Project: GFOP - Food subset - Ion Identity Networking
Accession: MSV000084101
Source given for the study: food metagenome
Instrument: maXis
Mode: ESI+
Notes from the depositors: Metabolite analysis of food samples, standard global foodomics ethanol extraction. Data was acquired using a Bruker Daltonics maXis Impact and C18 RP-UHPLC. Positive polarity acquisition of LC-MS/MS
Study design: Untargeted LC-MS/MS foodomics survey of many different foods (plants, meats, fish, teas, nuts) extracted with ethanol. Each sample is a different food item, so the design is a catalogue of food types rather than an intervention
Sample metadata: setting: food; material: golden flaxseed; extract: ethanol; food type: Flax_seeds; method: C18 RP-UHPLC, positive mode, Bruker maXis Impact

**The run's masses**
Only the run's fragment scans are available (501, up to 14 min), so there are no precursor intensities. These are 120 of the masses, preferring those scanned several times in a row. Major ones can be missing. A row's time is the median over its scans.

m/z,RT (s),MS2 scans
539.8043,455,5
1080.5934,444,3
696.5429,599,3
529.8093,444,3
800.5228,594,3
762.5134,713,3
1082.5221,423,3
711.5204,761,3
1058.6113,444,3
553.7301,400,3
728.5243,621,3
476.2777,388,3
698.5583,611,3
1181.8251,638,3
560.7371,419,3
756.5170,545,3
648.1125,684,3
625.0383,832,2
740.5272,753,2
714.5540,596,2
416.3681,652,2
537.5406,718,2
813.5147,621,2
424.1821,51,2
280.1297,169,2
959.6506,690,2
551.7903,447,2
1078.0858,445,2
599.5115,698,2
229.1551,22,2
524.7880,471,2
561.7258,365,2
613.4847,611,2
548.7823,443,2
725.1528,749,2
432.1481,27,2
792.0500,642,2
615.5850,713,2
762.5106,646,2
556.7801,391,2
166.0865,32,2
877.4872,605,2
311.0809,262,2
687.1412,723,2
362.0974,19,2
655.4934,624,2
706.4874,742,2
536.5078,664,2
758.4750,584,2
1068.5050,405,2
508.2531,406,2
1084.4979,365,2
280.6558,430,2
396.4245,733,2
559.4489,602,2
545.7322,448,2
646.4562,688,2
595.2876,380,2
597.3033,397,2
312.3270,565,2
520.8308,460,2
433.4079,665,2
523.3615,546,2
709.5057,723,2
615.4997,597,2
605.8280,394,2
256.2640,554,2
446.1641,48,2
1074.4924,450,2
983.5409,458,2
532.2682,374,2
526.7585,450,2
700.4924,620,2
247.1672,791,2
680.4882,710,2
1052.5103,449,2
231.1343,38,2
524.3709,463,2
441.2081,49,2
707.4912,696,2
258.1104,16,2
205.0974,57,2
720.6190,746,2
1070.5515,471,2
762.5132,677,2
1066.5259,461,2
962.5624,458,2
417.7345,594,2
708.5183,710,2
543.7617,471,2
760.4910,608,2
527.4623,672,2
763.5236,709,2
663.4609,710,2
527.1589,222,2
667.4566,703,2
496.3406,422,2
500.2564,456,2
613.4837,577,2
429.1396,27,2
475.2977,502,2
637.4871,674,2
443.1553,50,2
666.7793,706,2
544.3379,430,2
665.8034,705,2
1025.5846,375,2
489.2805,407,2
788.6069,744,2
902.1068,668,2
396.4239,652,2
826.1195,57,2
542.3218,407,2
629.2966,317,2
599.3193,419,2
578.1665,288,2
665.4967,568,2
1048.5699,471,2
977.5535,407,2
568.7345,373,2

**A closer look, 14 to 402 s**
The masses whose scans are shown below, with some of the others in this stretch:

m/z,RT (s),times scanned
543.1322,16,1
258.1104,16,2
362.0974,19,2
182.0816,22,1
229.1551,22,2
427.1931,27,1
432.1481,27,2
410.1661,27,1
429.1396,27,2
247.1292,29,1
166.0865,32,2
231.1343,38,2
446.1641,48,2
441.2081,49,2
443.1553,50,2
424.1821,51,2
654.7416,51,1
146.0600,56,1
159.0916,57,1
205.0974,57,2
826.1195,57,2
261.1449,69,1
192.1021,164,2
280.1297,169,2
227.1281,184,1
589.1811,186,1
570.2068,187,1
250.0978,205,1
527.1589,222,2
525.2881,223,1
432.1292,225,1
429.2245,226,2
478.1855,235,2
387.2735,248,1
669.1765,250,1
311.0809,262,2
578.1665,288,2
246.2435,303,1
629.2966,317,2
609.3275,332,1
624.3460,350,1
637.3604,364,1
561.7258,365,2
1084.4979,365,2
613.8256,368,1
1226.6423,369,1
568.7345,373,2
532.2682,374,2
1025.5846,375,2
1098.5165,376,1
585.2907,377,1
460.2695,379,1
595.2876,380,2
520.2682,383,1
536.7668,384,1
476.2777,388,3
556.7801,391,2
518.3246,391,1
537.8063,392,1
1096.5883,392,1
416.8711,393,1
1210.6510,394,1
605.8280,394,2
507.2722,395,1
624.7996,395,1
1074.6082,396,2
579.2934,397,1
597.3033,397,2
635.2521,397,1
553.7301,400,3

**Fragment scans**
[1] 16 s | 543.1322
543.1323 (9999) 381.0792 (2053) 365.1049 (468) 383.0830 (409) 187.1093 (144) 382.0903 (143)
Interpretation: Precursor loses C6H10O5 to 381.0792. Tentative formulas, best first: C21H28NaO15+, score 0.44. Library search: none.

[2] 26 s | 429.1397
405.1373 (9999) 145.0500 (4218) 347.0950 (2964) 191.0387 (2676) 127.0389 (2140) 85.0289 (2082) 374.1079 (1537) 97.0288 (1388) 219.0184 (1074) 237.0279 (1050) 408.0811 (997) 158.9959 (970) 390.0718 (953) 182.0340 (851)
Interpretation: Low-mass fragments fit 145.0500 C6H9O4+, 127.0389 C6H7O3+, 97.0288 C5H5O2+, 85.0289 C4H5O2+. No confident formula. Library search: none.

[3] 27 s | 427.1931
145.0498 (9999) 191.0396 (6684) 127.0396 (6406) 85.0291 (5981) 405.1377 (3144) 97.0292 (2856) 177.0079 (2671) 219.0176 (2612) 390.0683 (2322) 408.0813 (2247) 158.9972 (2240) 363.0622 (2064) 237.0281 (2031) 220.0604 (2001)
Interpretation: Ion C16H31N2O11+, likely [M+NH4]+ of C16H27NO11; structure open. (p = 0.90). Likely class: Organooxygen compounds.
Assigned peaks: 220.0604 C11H10NO4+; 145.0498 C6H9O4+; 127.0396 C6H7O3+; 97.0292 C5H5O2+; 85.0291 C4H5O2+
Chance of each structure for C16H27NO11 [M+NH4]+: 0.26 Linustatin, CC(C)(C#N)OC1OC(COC2OC(CO)C(O)C(O)C2O)C(O)C(O)C1O; 0.03 CC(C)(C#N)OC1OC(CO)C(O)C(O)C1OC1OC(CO)C(O)C(O)C1O; 0.71 something else

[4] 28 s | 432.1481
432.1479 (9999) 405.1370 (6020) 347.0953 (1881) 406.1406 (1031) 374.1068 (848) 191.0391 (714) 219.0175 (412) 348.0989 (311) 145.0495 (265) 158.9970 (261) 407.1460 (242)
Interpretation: Elutes with scan 3, and the two masses fit one molecule, C16H27NO11, as [M+NH4]+ there and [M+Na]+ here. That would make the ion C16H27NNaO11+.
Assigned peaks: 432.1479 C16H27NNaO11+ precursor; 405.1370 C15H26NaO11+; 374.1068 C13H21NNaO10+; 347.0953 C12H20NaO10+; 145.0495 C6H9O4+
Chance of each structure for C16H27NO11 [M+Na]+: 0.19 Linustatin, CC(C)(C#N)OC1OC(COC2OC(CO)C(O)C(O)C2O)C(O)C(O)C1O; 0.81 something else

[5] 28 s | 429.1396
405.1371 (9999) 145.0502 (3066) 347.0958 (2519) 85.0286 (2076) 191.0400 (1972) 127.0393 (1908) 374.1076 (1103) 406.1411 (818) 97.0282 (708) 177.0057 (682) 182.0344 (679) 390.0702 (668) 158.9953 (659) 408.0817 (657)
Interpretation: Low-mass fragments fit 145.0502 C6H9O4+, 127.0393 C6H7O3+, 97.0282 C5H5O2+, 85.0286 C4H5O2+. No confident formula. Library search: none.

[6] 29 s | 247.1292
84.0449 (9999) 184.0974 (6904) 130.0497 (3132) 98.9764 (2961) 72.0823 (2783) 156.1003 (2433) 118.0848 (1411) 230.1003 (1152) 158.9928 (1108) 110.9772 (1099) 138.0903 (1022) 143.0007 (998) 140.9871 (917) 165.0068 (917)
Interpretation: Best ion formula, uncertain: C10H19N2O5+. The call may need more than this one scan. (p = 0.67).
Assigned peaks: 184.0974 C9H14NO3+; 130.0497 C5H8NO3+; 84.0449 C4H6NO+

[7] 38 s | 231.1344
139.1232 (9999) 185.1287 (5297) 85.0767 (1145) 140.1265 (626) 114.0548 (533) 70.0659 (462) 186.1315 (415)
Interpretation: Tentatively CC(C)C(NN1CCCC1C(=O)O)C(=O)O (C10H18N2O4, [M+H]+). (p = 0.70).
Assigned peaks: 185.1287 C9H17N2O2+; 139.1232 C8H15N2+; 114.0548 C5H8NO2+; 85.0767 C4H9N2+; 70.0659 C4H8N+
Chance of each structure for C10H18N2O4 [M+H]+: 0.70 CC(C)C(NN1CCCC1C(=O)O)C(=O)O; 0.06 2-(1-carboxybutyldiazenyl)pentanoic acid, CCCC(N=NC(CCC)C(=O)O)C(=O)O; 0.24 something else

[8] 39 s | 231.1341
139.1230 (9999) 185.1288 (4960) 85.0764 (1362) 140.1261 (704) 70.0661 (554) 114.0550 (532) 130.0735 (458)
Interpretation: Tentatively CC(C)C(NN1CCCC1C(=O)O)C(=O)O (C10H18N2O4, [M+H]+). (p = 0.70).
Assigned peaks: 185.1288 C9H17N2O2+; 139.1230 C8H15N2+; 114.0550 C5H8NO2+; 85.0764 C4H9N2+; 70.0661 C4H8N+
Chance of each structure for C10H18N2O4 [M+H]+: 0.70 CC(C)C(NN1CCCC1C(=O)O)C(=O)O; 0.06 2-(1-carboxybutyldiazenyl)pentanoic acid, CCCC(N=NC(CCC)C(=O)O)C(=O)O; 0.24 something else

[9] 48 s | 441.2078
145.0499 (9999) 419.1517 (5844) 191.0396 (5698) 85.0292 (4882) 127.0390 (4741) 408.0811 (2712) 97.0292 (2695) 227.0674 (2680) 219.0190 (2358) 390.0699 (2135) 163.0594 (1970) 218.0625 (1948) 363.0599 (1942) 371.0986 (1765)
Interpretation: Best ion formula, uncertain: C17H33N2O11+.

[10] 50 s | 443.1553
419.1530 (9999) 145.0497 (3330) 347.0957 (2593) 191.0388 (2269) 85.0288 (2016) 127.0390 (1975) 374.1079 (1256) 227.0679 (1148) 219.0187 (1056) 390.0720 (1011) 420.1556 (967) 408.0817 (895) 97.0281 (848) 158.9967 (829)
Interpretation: Low-mass fragments fit 145.0497 C6H9O4+, 127.0390 C6H7O3+, 97.0281 C5H5O2+, 85.0288 C4H5O2+. No confident formula. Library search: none.

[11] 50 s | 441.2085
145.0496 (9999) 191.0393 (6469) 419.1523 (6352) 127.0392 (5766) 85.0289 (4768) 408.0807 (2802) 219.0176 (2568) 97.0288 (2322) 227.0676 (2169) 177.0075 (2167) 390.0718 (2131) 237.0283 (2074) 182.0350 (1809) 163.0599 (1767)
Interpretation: Best ion formula, uncertain: C17H33N2O11+.

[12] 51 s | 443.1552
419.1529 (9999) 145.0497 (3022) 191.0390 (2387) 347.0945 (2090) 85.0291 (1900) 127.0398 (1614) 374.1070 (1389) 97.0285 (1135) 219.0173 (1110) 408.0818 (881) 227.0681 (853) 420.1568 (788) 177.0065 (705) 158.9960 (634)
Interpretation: Low-mass fragments fit 145.0497 C6H9O4+, 97.0285 C5H5O2+, 85.0291 C4H5O2+. No confident formula. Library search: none.

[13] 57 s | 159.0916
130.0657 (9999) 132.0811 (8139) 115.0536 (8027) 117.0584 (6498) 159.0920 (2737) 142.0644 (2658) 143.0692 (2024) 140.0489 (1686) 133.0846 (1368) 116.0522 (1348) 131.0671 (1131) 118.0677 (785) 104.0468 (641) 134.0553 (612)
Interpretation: Best ion formula, uncertain: C10H11N2+. The call may need more than this one scan. (p = 0.59).
Assigned peaks: 159.0920 C10H11N2+ precursor; 132.0811 C9H10N+; 130.0657 C9H8N+; 117.0584 C8H7N+•; 115.0536 C9H7+

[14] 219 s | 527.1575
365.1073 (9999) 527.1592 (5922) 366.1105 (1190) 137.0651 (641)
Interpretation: Best ion formula, uncertain: C18H32NaO16+. (p = 0.51).
Assigned peaks: 527.1592 C18H32NaO16+ precursor; 365.1073 C12H22NaO11+

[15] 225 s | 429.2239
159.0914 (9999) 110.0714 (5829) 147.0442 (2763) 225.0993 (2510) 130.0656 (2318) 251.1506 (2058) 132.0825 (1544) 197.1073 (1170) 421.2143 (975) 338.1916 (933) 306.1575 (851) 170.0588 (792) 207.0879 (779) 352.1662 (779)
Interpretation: Low-mass fragments fit 159.0914 C10H11N2+, 130.0656 C9H8N+, 110.0714 C5H8N3+. No confident formula. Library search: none.

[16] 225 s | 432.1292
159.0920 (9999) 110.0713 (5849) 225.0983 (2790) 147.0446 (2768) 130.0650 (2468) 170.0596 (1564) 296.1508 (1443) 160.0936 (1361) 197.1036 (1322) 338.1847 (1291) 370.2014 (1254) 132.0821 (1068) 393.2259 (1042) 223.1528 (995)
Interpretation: Low-mass fragments fit 159.0920 C10H11N2+, 130.0650 C9H8N+, 110.0713 C5H8N3+. No confident formula. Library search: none.

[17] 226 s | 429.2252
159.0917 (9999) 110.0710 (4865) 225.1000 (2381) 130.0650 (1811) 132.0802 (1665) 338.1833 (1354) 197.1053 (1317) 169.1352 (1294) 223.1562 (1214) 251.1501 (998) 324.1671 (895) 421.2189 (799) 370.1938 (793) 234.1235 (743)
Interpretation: Low-mass fragments fit 159.0917 C10H11N2+, 130.0650 C9H8N+, 110.0710 C5H8N3+. Tentative formulas, best first: C21H29N6O4+, score 0.24. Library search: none.

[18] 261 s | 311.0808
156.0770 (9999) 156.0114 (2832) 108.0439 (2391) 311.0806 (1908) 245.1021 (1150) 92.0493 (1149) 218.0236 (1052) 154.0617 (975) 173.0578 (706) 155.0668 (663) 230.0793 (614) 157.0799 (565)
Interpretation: Likely Sulfadimethoxine, COc1cc(NS(=O)(=O)c2ccc(N)cc2)nc(OC)n1 (C12H14N4O4S, [M+H]+). (p = 0.79).
Assigned peaks: 311.0806 C12H15N4O4S+ precursor; 218.0236 C6H8N3O4S+; 156.0770 C6H10N3O2+; 156.0114 C6H6NO2S+; 154.0617 C6H8N3O2+; 108.0439 C6H6NO+; 92.0493 C6H6N+
Chance of each structure for C12H14N4O4S [M+H]+: 0.79 Sulfadimethoxine, COc1cc(NS(=O)(=O)c2ccc(N)cc2)nc(OC)n1; 0.09 sulphamoprine, COc1cc(OC)nc(NS(=O)(=O)c2ccc(N)cc2)n1; 0.05 Sulfadoxine, COc1ncnc(NS(=O)(=O)c2ccc(N)cc2)c1OC; 0.07 something else

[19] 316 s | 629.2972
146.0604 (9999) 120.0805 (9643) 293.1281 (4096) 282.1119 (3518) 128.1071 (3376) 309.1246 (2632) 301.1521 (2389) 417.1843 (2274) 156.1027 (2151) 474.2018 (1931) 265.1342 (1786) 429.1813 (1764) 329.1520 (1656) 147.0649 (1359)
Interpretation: Low-mass fragments fit 156.1027 C8H14NO2+, 128.1071 C7H14NO+, 120.0805 C8H10N+. No confident formula. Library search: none.

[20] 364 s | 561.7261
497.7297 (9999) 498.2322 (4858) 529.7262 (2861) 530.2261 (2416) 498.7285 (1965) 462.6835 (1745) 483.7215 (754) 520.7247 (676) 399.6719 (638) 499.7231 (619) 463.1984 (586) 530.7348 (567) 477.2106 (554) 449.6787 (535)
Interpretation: Likely inorganic or metal-containing ion. (p = 0.80)

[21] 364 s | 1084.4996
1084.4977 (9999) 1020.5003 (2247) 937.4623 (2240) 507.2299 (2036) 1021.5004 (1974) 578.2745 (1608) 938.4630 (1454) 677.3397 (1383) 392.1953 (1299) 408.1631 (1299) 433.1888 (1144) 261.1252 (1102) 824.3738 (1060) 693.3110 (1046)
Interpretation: Ion C55H74N9O10S2+, likely [M+H]+ of C55H73N9O10S2; structure open. (p = 0.77).
Assigned peaks: 1084.4977 C55H74N9O10S2+ precursor; 1021.5004 C55H71N7O10S+•; 1020.5003 C54H70N9O9S+
Chance of each structure for C55H73N9O10S2 [M+H]+: 0.26 CC(C)CC1NC(=O)C(CC[S+](C)[O-])NC(=O)C(C(C)C)NC(=O)C(Cc2c[nH]c3ccccc23)NC(=O)C(Cc2ccccc2)NC(=O)C(Cc2ccccc2)NC(=O)C2CCCN2C(=O)C(CC[S+](C)[O-])NC1=O; 0.18 Cyclolinopeptide F, CCC(C)C1NC(=O)C(CC[S+](C)[O-])NC(=O)C(C(C)C)NC(=O)C(Cc2c[nH]c3ccccc23)NC(=O)C(Cc2ccccc2)NC(=O)C(Cc2ccccc2)NC(=O)C2CCCN2C(=O)C(CC[S+](C)[O-])NC1=O; 0.56 something else

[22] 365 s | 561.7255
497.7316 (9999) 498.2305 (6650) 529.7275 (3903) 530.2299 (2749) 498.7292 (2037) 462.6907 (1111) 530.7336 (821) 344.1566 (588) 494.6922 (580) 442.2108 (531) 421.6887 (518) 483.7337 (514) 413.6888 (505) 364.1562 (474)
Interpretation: Likely inorganic or metal-containing ion. (p = 0.80)

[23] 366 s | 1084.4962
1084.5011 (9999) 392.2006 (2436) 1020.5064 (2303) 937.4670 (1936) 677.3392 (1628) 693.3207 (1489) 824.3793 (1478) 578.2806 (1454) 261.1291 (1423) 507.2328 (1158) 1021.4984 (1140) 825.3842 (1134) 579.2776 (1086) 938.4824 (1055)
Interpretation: Ion C55H74N9O10S2+, likely [M+H]+ of C55H73N9O10S2; structure open. This scan alone may not settle the call. (p = 0.72).
Assigned peaks: 1084.5011 C55H74N9O10S2+ precursor; 1021.4984 C55H71N7O10S+•
Chance of each structure for C55H73N9O10S2 [M+H]+: 0.19 CC(C)CC1NC(=O)C(CC[S+](C)[O-])NC(=O)C(C(C)C)NC(=O)C(Cc2c[nH]c3ccccc23)NC(=O)C(Cc2ccccc2)NC(=O)C(Cc2ccccc2)NC(=O)C2CCCN2C(=O)C(CC[S+](C)[O-])NC1=O; 0.13 Cyclolinopeptide F, CCC(C)C1NC(=O)C(CC[S+](C)[O-])NC(=O)C(C(C)C)NC(=O)C(Cc2c[nH]c3ccccc23)NC(=O)C(Cc2ccccc2)NC(=O)C(Cc2ccccc2)NC(=O)C2CCCN2C(=O)C(CC[S+](C)[O-])NC1=O; 0.68 something else

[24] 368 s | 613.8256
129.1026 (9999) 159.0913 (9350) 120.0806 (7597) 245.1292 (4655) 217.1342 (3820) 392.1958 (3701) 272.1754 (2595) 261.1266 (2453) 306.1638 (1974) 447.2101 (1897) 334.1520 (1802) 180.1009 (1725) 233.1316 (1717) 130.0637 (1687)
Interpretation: Low-mass fragments fit 129.1026 C6H13N2O+, 120.0806 C8H10N+. No confident formula. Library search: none.

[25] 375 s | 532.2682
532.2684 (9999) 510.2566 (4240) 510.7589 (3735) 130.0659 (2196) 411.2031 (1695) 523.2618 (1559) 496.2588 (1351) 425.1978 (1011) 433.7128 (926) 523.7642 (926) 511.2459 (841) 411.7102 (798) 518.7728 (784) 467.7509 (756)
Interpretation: Low-mass fragments fit 130.0659 C9H8N+. No confident formula. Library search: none.

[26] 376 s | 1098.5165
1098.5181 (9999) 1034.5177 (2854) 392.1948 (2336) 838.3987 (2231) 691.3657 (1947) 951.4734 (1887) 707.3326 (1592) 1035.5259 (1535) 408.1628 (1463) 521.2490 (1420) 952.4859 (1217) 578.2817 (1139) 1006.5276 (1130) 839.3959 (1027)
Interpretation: [M+H]+ of C56H75N9O10S2; a weak lead is CCC(C)C1NC(=O)C(Cc2c[nH]c3ccccc23)NC(=O)C(Cc2ccccc2)NC(=O)C(Cc2ccccc2)NC(=O)C2CCCN2C(=O)C(CC[S+](C)[O-])NC(=O)C(CC(C)C)NC(=O)C(CC[S+](C)[O-])NC1=O or something close to it. (p = 0.52). Likely class: Carboxylic acids and derivatives.
Assigned peaks: 1098.5181 C56H76N9O10S2+ precursor; 1035.5259 C55H73N9O9S+•; 1034.5177 C55H72N9O9S+; 951.4734 C49H71N6O9S2+
Chance of each structure for C56H75N9O10S2 [M+H]+: 0.41 CCC(C)C1NC(=O)C(Cc2c[nH]c3ccccc23)NC(=O)C(Cc2ccccc2)NC(=O)C(Cc2ccccc2)NC(=O)C2CCCN2C(=O)C(CC[S+](C)[O-])NC(=O)C(CC(C)C)NC(=O)C(CC[S+](C)[O-])NC1=O; 0.21 Cyclolinopeptide G, CCC(C)C1NC(=O)C(Cc2c[nH]c3ccccc23)NC(=O)C(Cc2ccccc2)NC(=O)C(Cc2ccccc2)NC(=O)C2CCCN2C(=O)C(CC[S+](C)[O-])NC(=O)C(C(C)CC)NC(=O)C(CC[S+](C)[O-])NC1=O; 0.38 something else

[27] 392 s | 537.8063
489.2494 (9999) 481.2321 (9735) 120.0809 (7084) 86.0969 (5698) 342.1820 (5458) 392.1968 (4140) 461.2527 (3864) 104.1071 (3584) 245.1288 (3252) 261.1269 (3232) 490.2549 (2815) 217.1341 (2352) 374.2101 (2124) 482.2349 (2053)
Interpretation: Low-mass fragments fit 120.0809 C8H10N+, 104.1071 C5H14NO+, 86.0969 C5H12N+. No confident formula. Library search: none.

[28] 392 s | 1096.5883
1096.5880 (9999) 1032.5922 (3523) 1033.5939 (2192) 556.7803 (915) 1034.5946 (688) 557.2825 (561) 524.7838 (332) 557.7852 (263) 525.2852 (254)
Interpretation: [M+Na]+ of C56H83N9O10S; a weak lead is CCC(C)C1N=C(O)C(CC(C)C)N=C(O)C(CC[S+](C)[O-])N=C(O)C(C(C)CC)N=C(O)C(C(C)C)N=C(O)C(Cc2ccccc2)N=C(O)C(Cc2ccccc2)N=C(O)C2CCCN2C(=O)C2CCCN2C1=O or something close to it.

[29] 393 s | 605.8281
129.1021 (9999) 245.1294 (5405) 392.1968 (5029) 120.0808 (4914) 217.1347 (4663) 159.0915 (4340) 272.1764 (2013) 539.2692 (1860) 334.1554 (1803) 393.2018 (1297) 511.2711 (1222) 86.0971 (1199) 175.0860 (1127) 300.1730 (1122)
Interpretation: Low-mass fragments fit 159.0915 C10H11N2+, 129.1021 C6H13N2O+, 120.0808 C8H10N+, 86.0971 C5H12N+. No confident formula. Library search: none.

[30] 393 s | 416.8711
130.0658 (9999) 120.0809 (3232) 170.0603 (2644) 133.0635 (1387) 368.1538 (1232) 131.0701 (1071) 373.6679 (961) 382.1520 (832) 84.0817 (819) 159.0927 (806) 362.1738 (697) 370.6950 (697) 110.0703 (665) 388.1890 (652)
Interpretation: Low-mass fragments fit 130.0658 C9H8N+, 120.0809 C8H10N+. No confident formula. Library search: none.

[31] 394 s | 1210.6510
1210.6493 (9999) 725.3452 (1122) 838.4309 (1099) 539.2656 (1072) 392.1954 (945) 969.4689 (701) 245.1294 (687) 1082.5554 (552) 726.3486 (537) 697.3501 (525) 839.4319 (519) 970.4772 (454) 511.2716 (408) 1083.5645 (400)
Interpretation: No confident formula. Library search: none.

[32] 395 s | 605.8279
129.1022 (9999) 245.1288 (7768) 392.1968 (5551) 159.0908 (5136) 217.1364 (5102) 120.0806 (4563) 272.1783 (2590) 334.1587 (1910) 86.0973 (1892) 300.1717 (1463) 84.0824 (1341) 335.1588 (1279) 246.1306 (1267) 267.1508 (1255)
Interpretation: Low-mass fragments fit 129.1022 C6H13N2O+, 120.0806 C8H10N+. No confident formula. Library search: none.

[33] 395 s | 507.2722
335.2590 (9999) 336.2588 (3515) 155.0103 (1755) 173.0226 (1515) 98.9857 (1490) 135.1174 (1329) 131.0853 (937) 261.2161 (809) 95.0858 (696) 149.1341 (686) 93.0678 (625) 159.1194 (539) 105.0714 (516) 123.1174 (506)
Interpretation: Likely the lipid LPG 18:3 (C24H43O9P, [M+H]+). (p = 0.74).
Assigned peaks: 335.2590 C21H35O3+; 155.0103 C3H8O5P+; 135.1174 C10H15+; 131.0853 C10H11+; 123.1174 C9H15+; 95.0858 C7H11+

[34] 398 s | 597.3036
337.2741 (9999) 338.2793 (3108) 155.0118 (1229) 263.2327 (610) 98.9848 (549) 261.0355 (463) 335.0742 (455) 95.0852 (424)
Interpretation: Best ion formula, uncertain: C27H50O12P+. This ion alone may not settle the call. (p = 0.67).
Assigned peaks: 337.2741 C21H37O3+; 335.0742 C9H20O11P+; 98.9848 H4O4P+; 95.0852 C7H11+

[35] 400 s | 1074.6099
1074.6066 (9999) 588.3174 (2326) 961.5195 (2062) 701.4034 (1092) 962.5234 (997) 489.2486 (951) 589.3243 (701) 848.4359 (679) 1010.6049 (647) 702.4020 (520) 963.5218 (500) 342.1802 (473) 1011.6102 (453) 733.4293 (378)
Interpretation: Elutes with scan 28, and the two masses fit one molecule, C56H83N9O10S, as [M+Na]+ there and [M+H]+ here. The ion is then C56H84N9O10S+.

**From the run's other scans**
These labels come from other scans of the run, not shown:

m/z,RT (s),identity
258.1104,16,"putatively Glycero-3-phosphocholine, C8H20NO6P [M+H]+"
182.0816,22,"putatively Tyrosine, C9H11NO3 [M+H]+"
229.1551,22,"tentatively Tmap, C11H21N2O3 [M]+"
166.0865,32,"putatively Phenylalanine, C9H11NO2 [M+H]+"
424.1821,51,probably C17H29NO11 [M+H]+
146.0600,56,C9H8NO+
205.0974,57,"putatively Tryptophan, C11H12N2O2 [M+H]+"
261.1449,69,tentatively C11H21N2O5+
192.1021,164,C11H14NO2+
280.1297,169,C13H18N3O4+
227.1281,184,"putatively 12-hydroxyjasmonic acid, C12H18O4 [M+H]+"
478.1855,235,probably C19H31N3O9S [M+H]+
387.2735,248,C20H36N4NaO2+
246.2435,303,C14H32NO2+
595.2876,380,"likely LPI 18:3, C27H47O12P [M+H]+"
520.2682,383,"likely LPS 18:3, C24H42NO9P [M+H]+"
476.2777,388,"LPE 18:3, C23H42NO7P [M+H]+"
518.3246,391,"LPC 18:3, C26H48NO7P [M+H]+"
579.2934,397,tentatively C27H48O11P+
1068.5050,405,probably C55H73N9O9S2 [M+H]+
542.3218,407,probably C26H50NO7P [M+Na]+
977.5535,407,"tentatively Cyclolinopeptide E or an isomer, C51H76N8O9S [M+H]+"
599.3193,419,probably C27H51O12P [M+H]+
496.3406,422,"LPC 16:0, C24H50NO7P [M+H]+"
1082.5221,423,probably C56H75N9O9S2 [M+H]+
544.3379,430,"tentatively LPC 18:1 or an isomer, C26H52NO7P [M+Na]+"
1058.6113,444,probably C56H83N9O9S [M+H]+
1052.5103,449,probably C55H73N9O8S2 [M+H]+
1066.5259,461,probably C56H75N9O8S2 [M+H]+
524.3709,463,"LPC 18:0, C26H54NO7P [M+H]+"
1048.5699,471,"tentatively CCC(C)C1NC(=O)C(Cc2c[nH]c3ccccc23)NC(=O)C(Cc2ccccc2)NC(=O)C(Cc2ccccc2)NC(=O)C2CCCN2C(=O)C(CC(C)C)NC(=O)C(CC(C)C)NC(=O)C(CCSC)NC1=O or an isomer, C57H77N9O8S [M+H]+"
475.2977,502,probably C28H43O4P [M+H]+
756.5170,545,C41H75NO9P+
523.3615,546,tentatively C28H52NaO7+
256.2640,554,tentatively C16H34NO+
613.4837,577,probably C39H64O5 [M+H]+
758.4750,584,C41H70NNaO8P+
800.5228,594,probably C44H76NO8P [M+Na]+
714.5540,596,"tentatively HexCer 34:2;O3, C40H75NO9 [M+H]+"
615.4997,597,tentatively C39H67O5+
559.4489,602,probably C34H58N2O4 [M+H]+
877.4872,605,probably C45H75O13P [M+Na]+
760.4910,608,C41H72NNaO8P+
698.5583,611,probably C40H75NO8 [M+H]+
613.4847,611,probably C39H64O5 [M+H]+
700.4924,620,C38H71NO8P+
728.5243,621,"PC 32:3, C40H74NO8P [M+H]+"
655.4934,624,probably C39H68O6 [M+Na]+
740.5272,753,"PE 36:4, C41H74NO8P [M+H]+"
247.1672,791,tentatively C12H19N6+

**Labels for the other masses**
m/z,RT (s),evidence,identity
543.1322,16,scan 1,unassigned
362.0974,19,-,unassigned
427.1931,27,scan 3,probably C16H27NO11 [M+NH4]+
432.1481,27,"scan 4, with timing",probably [M+Na]+ of the molecule that gives 427.1931 (C16H27NO11)
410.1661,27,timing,probably [M+H]+ of the molecule that gives 427.1931 (C16H27NO11)
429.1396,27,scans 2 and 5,unassigned
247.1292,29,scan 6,tentatively C10H19N2O5+
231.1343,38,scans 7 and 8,"tentatively CC(C)C(NN1CCCC1C(=O)O)C(=O)O, C10H18N2O4 [M+H]+"
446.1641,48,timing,probably [M+Na]+ of the molecule that gives 424.1821 (C17H29NO11)
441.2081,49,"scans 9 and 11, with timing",probably [M+NH4]+ of the molecule that gives 424.1821 (C17H29NO11)
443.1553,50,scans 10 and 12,unassigned
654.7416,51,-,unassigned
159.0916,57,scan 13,tentatively C10H11N2+
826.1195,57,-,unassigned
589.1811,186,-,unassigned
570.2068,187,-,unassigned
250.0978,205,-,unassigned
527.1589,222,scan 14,tentatively C18H32NaO16+
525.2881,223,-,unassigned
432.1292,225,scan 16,unassigned
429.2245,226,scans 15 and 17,unassigned
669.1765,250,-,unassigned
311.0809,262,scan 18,"likely Sulfadimethoxine, C12H14N4O4S [M+H]+, often an added standard"
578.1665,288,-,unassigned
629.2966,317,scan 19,unassigned
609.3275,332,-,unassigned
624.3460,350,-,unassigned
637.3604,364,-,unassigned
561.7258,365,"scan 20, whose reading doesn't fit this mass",unassigned
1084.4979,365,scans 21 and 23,probably C55H73N9O10S2 [M+H]+
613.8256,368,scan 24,unassigned
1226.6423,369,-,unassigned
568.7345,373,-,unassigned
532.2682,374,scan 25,unassigned
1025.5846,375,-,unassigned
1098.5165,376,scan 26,"tentatively CCC(C)C1NC(=O)C(Cc2c[nH]c3ccccc23)NC(=O)C(Cc2ccccc2)NC(=O)C(Cc2ccccc2)NC(=O)C2CCCN2C(=O)C(CC[S+](C)[O-])NC(=O)C(CC(C)C)NC(=O)C(CC[S+](C)[O-])NC1=O or an isomer, C56H75N9O10S2 [M+H]+"
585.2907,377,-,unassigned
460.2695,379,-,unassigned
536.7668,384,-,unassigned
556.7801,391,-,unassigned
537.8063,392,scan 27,unassigned
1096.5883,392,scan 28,"tentatively CCC(C)C1N=C(O)C(CC(C)C)N=C(O)C(CC[S+](C)[O-])N=C(O)C(C(C)CC)N=C(O)C(C(C)C)N=C(O)C(Cc2ccccc2)N=C(O)C(Cc2ccccc2)N=C(O)C2CCCN2C(=O)C2CCCN2C1=O or an isomer, C56H83N9O10S [M+Na]+"
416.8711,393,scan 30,unassigned
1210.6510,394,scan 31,unassigned
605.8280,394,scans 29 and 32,unassigned
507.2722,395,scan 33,"likely LPG 18:3, C24H43O9P [M+H]+"
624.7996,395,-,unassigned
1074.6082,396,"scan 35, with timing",probably [M+H]+ of the molecule that gives 1096.5883 (C56H83N9O10S)
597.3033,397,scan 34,tentatively C27H50O12P+
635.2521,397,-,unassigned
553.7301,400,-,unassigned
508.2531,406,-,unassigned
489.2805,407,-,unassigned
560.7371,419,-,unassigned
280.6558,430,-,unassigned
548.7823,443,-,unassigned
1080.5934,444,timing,probably [M+Na]+ of the molecule that gives 1058.6113 (C56H83N9O9S)
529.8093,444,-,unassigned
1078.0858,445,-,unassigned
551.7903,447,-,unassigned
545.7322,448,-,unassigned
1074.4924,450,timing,probably [M+Na]+ of the molecule that gives 1052.5103 (C55H73N9O8S2)
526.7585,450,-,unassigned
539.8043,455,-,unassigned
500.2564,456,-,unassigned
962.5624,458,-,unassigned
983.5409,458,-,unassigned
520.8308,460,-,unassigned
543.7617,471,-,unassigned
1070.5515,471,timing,probably [M+Na]+ of the molecule that gives 1048.5699 (C57H77N9O8S)
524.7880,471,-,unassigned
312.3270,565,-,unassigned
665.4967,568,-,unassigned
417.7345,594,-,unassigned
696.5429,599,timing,probably [M+H-H2O]+ of the molecule that gives 714.5540 (tentatively HexCer 34:2;O3)
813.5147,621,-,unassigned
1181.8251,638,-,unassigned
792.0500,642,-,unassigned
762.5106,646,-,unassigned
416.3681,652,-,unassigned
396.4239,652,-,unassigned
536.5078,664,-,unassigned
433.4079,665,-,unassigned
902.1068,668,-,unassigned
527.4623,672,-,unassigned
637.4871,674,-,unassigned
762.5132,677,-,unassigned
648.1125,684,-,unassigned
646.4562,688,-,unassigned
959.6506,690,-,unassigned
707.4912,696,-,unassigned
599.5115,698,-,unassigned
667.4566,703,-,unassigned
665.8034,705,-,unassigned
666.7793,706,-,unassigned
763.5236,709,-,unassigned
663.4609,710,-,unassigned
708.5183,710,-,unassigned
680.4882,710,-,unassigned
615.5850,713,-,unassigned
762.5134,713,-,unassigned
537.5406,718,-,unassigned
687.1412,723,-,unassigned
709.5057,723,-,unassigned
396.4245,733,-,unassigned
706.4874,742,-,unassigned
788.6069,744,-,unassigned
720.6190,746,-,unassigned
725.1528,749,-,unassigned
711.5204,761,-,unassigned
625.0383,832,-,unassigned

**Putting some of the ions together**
- At 27 s, 3 masses probably come from one molecule, C16H27NO11: 427.1931 [M+NH4]+, 410.1661 [M+H]+ and 432.1481 [M+Na]+.
- At 51 s, 3 masses probably come from one molecule, C17H29NO11: 424.1821 [M+H]+, 446.1641 [M+Na]+ and 441.2081 [M+NH4]+.
- At 392 s, 2 masses probably come from one molecule, tentatively CCC(C)C1N=C(O)C(CC(C)C)N=C(O)C(CC[S+](C)[O-])N=C(O)C(C(C)CC)N=C(O)C(C(C)C)N=C(O)C(Cc2ccccc2)N=C(O)C(Cc2ccccc2)N=C(O)C2CCCN2C(=O)C2CCCN2C1=O or an isomer (C56H83N9O10S): 1096.5883 [M+Na]+ and 1074.6082 [M+H]+.
- At 444 s, 2 masses probably come from one molecule, C56H83N9O9S: 1058.6113 [M+H]+ and 1080.5934 [M+Na]+.
- At 449 s, 2 masses probably come from one molecule, C55H73N9O8S2: 1052.5103 [M+H]+ and 1074.4924 [M+Na]+.
- At 471 s, 2 masses probably come from one molecule, tentatively CCC(C)C1NC(=O)C(Cc2c[nH]c3ccccc23)NC(=O)C(Cc2ccccc2)NC(=O)C(Cc2ccccc2)NC(=O)C2CCCN2C(=O)C(CC(C)C)NC(=O)C(CC(C)C)NC(=O)C(CCSC)NC1=O or an isomer (C57H77N9O8S): 1048.5699 [M+H]+ and 1070.5515 [M+Na]+.
- At 596 s, 2 masses probably come from one molecule, tentatively HexCer 34:2;O3 (C40H75NO9): 714.5540 [M+H]+ and 696.5429 [M+H-H2O]+.